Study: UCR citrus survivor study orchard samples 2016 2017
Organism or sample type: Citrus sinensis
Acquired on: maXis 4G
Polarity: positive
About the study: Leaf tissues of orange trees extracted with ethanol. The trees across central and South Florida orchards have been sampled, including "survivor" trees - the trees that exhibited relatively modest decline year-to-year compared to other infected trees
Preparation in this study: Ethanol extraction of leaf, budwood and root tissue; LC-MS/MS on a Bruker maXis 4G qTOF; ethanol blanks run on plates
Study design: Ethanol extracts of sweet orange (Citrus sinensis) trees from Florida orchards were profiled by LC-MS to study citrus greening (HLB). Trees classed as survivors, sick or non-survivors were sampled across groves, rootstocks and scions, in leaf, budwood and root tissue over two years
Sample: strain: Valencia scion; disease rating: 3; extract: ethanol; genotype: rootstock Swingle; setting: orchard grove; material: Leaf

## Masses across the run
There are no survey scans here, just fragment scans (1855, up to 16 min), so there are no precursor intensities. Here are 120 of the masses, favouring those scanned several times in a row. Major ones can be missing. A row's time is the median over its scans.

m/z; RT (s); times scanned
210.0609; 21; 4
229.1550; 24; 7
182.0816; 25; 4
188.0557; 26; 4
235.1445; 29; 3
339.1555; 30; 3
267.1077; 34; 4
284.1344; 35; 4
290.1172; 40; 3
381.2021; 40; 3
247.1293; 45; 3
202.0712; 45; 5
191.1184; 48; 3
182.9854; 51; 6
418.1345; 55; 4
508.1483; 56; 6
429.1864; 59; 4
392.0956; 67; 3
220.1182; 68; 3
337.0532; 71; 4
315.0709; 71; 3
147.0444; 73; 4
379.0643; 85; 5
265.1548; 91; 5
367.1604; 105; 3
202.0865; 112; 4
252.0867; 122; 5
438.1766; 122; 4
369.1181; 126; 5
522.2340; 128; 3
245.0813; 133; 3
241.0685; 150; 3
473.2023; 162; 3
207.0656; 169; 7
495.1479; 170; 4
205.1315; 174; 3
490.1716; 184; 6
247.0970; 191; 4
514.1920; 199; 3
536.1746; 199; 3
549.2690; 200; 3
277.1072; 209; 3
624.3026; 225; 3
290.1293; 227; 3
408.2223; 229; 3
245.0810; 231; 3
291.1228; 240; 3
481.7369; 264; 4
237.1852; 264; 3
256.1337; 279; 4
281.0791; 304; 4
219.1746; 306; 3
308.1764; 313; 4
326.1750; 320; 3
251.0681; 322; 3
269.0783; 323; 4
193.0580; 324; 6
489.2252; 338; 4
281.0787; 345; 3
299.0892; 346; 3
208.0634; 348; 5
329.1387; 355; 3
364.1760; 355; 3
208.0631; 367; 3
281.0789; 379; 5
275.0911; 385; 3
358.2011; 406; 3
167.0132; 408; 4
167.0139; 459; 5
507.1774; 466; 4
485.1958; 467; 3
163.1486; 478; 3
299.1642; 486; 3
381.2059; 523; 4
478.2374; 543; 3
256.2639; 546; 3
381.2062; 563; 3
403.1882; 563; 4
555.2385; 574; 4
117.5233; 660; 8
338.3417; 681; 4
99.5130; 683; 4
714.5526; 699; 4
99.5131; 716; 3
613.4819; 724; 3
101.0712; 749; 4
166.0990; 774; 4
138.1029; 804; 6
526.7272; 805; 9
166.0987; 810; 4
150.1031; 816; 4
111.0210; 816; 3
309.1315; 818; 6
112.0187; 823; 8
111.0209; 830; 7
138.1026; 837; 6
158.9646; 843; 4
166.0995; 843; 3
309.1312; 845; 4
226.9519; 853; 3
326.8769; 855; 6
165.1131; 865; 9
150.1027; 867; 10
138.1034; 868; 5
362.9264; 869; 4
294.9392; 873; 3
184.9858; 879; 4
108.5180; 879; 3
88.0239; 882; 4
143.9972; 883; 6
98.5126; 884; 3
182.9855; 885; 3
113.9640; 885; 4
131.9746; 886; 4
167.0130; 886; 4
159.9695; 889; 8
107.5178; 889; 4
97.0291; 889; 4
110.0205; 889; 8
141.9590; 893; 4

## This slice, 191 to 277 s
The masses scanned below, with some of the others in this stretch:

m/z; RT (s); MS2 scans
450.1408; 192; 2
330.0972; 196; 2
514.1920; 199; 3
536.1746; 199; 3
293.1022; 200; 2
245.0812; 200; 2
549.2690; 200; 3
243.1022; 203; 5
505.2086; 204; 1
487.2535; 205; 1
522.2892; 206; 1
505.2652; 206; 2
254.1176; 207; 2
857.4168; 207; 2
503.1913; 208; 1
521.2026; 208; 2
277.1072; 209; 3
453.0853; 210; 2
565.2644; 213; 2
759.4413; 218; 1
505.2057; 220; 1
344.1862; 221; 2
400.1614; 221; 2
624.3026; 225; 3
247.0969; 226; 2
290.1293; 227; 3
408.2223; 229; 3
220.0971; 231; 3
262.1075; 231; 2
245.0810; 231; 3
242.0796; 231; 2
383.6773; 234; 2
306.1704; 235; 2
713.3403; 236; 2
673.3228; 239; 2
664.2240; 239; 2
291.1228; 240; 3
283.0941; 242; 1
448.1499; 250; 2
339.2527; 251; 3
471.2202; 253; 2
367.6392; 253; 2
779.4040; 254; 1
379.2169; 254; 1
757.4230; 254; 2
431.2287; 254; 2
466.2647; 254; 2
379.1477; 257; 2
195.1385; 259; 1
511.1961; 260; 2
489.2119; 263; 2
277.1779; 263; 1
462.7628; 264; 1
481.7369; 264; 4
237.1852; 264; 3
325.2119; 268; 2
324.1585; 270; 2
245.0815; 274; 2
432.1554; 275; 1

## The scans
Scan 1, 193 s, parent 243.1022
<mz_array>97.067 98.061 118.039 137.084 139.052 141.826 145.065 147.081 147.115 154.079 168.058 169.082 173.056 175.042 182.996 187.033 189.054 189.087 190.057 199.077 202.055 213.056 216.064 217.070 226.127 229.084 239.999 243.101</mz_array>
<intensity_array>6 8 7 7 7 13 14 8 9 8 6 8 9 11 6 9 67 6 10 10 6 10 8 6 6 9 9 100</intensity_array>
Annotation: Tentative composition C15H15O3+.

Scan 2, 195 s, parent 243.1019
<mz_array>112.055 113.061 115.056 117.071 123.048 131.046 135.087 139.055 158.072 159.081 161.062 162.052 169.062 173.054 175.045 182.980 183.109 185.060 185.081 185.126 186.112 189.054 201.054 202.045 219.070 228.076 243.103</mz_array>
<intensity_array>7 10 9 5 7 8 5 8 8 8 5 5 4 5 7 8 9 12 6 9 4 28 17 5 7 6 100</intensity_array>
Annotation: Tentative composition C15H15O3+.

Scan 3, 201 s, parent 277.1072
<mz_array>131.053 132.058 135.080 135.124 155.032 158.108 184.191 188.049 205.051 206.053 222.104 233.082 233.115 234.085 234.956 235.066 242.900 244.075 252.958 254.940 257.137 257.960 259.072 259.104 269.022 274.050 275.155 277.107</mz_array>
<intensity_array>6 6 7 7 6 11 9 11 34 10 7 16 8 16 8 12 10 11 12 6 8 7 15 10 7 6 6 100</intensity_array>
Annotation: Tentative composition C15H17O5+.

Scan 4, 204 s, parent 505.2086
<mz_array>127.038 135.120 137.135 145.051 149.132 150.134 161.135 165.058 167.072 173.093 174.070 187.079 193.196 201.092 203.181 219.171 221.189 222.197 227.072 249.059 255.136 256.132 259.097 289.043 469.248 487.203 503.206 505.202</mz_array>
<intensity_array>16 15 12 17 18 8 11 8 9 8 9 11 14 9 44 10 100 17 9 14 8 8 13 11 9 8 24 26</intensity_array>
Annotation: No confident match or formula.

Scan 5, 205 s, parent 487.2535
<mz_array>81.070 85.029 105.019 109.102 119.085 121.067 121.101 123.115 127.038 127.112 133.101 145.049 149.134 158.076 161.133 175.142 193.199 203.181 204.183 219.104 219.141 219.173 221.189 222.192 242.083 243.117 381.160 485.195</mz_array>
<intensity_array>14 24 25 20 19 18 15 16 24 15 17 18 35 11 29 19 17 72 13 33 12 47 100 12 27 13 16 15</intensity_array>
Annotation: Tentative composition C24H39O10+. This ion alone may not settle the call.

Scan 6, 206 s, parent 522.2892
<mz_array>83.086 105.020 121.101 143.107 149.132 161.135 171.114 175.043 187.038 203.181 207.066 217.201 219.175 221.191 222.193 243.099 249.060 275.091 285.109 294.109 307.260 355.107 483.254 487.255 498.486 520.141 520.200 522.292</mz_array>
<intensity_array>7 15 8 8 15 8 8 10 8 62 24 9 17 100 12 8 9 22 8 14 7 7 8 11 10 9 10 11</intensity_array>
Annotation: By mass alone: 83.086 C6H11+.

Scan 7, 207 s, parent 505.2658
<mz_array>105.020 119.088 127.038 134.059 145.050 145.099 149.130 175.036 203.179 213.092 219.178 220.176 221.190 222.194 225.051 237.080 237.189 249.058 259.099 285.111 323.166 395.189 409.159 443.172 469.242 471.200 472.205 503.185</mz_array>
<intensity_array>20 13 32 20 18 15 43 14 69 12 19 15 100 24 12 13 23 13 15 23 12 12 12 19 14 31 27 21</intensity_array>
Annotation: Tentative composition C24H41O11+.

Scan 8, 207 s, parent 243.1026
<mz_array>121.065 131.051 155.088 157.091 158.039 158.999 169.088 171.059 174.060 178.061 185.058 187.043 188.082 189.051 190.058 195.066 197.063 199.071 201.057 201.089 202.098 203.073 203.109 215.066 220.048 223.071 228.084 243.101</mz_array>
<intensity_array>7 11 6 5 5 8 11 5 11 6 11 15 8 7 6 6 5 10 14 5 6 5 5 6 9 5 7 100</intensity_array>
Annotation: The ion is C15H15O3+. This scan alone may not settle the call.

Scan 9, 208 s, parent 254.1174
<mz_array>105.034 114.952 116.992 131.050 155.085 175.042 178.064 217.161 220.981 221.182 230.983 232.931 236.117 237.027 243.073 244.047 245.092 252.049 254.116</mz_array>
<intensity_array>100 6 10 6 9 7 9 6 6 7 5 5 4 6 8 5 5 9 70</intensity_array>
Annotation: Formula candidates: C16H16NO2+ 0.69. The first would be C16H15NO2 as [M+H]+. Assuming C16H16NO2+: assigned ions: 155.085 C12H11+, 131.050 C9H7O+, 105.034 C7H5O+.

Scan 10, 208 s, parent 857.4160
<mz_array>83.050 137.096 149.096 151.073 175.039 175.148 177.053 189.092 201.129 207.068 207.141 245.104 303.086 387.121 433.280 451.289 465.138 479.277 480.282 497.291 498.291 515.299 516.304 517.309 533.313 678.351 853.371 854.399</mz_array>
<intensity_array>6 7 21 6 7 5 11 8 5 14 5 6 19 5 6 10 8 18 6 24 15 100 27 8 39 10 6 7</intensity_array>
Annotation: The ion is C42H65O18+. Confidence 0.92.
Peak formulas, by exact mass:
83.050 = C5H7O+
137.096 = C9H13O+
149.096 = C10H13O+
175.039 = C10H7O3+
175.148 = C13H19+
189.092 = C12H13O2+
201.129 = C14H17O+
245.104 = C11H17O6+
303.086 = C16H15O6+
433.280 = C22H41O8+
451.289 = C22H43O9+
465.138 = C22H25O11+
497.291 = C30H41O6+
515.299 = C30H43O7+
533.313 = C30H45O8+

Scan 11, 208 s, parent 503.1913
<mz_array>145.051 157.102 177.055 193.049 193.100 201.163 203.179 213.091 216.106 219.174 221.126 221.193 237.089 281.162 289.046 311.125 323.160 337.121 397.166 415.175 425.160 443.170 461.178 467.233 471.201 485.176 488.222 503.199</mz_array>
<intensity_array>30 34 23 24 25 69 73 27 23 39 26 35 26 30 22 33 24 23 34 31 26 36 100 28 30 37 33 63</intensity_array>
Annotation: Precursor loses C2H4O2 to 443.170. By mass alone: 157.102 C12H13+, 145.051 C7H5N4+.

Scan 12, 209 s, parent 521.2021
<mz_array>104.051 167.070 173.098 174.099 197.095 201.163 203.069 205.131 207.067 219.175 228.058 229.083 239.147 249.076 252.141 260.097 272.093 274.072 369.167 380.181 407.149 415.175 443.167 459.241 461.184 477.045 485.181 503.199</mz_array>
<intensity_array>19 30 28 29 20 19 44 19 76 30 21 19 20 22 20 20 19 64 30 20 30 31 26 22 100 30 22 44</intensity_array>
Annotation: Tentative composition C26H33O11+. This ion alone may not settle the call.

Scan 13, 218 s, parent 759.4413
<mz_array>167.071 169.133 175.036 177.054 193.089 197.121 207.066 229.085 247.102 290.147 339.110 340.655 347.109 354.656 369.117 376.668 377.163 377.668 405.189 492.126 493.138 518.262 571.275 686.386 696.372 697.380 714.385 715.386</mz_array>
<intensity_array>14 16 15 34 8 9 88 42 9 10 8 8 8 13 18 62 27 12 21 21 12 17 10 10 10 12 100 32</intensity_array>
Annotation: Precursor loses C2H7N to 714.385. By mass alone: 167.071 C9H11O3+.

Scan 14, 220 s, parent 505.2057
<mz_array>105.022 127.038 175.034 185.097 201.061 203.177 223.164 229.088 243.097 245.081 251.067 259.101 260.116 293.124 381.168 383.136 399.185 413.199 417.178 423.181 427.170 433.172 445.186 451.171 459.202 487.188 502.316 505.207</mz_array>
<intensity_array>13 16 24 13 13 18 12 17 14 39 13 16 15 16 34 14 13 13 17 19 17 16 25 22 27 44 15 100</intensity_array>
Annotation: Precursor loses CH2O2 to 459.202, C2H4O2 to 445.186.

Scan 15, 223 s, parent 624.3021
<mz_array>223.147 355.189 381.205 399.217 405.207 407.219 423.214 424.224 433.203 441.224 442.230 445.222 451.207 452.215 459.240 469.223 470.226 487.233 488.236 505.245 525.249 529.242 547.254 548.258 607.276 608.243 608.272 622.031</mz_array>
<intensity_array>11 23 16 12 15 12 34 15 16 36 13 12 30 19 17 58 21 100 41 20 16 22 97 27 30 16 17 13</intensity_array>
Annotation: The ion is C31H46NO12+. Confidence 0.99.
Peak formulas, by exact mass:
381.205 = C24H29O4+
399.217 = C24H31O5+
424.224 = C26H32O5+•
445.222 = C25H33O7+
451.207 = C19H33NO11+•
452.215 = C19H34NO11+
459.240 = C26H35O7+
487.233 = C27H35O8+
505.245 = C27H37O9+
525.249 = C30H37O8+
529.242 = C29H37O9+
547.254 = C29H39O10+ (loss of C2H7NO2)
607.276 = C31H43O12+ (loss of NH3)
608.272 = C30H42NO12+ (loss of CH4)

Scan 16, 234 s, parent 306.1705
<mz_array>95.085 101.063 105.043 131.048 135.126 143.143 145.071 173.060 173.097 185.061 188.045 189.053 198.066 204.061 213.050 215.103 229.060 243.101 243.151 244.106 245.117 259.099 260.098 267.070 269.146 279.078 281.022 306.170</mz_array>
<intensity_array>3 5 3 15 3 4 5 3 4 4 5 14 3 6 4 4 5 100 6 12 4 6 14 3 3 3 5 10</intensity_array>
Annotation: The ion is C17H24NO4+. Confidence 0.97.
Peak formulas, by exact mass:
131.048 = C9H7O+
243.101 = C15H15O3+
306.170 = C17H24NO4+ (precursor)

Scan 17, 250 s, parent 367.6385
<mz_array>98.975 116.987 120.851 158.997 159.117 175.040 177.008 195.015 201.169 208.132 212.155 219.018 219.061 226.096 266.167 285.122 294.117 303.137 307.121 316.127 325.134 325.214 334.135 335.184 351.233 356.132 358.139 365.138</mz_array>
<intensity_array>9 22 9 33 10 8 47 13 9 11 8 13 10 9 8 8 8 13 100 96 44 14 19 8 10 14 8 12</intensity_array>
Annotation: By mass alone: 159.117 C12H15+.

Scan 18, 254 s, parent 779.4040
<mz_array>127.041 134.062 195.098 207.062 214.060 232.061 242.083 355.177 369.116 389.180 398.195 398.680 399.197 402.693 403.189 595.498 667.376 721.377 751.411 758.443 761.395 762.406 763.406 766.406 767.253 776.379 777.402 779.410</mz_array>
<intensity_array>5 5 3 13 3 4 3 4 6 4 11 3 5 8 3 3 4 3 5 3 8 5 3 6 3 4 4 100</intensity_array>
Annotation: Tentative composition C37H56N8NaO9+. This ion alone may not settle the call. Confidence 0.64.
Peak formulas, by exact mass:
195.098 = C6H15N2O5+
242.083 = C15H11N2Na+•
751.411 = C36H56N8NaO8+ (loss of CO)
761.395 = C37H54N8NaO8+ (loss of H2O)
762.406 = C37H55N8NaO8+•
779.410 = C37H56N8NaO9+ (precursor)

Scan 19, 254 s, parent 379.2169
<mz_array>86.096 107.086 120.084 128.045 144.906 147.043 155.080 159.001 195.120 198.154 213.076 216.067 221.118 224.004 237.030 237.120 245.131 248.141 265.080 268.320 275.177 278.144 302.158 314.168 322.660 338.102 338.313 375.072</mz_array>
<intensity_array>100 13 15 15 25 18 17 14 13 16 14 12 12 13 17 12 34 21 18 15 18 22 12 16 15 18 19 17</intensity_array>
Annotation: By mass alone: 107.086 C8H11+, 86.096 C5H12N+.

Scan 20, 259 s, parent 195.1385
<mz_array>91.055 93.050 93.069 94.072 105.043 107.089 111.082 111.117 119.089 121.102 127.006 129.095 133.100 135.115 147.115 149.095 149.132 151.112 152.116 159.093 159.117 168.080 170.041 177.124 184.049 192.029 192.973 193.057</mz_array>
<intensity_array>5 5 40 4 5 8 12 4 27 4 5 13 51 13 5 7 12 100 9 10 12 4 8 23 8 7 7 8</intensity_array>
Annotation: The ion is C12H19O2+. Confidence 1.00.
Chance of each structure for C12H18O2 [M+H]+:
C=C(C)C1CC=C(C)C(OC(C)=O)C1, p=0.46
other, p=0.54
Peak formulas, by exact mass:
91.055 = C7H7+
93.069 = C7H9+
111.082 = C7H11O+ (loss of C5H8O)
111.117 = C8H15+ (loss of C4H4O2)
149.132 = C11H17+ (loss of CH2O2)
151.112 = C10H15O+ (loss of C2H4O)
159.117 = C12H15+ (loss of 2 H2O)

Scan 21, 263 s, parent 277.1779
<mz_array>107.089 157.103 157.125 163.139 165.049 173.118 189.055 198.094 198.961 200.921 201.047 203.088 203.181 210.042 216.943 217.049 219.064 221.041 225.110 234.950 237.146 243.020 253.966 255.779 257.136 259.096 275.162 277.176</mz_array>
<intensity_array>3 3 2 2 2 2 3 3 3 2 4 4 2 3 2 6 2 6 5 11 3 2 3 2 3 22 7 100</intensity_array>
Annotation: By mass alone: 173.118 C9H17O3+.

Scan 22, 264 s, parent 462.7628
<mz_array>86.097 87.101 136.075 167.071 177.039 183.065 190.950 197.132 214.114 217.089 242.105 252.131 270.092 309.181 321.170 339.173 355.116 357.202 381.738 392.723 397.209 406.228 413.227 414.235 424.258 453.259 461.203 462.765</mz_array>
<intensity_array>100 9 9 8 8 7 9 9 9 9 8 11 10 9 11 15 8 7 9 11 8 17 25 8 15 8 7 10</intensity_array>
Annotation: By mass alone: 167.071 C9H11O3+, 86.097 C5H12N+.

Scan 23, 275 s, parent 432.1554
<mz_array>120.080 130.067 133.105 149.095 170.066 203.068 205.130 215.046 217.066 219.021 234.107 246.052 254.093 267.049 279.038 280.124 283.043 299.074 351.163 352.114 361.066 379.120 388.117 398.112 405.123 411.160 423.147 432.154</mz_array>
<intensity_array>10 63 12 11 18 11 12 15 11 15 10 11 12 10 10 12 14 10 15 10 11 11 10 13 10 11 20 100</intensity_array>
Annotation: Unassigned.

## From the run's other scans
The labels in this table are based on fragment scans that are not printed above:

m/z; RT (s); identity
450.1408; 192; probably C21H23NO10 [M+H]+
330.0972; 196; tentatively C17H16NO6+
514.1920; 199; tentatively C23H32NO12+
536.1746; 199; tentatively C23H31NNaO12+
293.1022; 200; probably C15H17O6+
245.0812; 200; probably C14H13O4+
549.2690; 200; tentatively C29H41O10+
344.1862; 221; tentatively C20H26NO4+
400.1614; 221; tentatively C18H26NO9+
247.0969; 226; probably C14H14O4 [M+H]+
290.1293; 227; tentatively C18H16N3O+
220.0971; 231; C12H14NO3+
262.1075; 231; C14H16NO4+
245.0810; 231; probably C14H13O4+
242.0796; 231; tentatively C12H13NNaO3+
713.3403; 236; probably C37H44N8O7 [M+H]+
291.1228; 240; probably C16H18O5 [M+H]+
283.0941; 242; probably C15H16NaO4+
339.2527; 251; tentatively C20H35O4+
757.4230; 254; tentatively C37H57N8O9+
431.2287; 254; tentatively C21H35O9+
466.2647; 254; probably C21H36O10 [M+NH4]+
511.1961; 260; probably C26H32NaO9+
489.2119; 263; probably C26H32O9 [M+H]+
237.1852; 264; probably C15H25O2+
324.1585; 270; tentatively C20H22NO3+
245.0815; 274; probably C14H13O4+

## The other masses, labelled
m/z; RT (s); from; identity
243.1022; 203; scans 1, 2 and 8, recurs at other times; tentatively C15H15O3+ (perhaps background, or a peak's tail)
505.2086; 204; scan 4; no label
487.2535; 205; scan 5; tentatively C24H39O10+
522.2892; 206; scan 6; no label
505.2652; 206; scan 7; tentatively C24H41O11+
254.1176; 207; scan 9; no label
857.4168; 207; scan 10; C42H65O18+
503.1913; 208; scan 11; no label
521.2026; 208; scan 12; tentatively C26H33O11+
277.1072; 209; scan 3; tentatively C15H17O5+
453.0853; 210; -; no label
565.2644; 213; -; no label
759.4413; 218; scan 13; no label
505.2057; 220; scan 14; no label
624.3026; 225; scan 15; C31H46NO12+
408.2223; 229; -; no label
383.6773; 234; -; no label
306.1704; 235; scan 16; C17H24NO4+
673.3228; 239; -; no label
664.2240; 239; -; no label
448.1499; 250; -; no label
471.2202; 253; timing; probably [M+Na]+ of the molecule that gives 466.2647 (C21H36O10)
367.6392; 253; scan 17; no label
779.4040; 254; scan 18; tentatively C37H56N8NaO9+
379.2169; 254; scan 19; no label
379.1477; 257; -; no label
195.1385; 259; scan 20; C12H19O2+
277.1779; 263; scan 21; no label
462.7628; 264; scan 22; no label
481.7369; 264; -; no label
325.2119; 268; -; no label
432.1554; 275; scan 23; no label

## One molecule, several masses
- At 254 s, 2 masses probably come from one molecule, C21H36O10: 466.2647 [M+NH4]+ and 471.2202 [M+Na]+.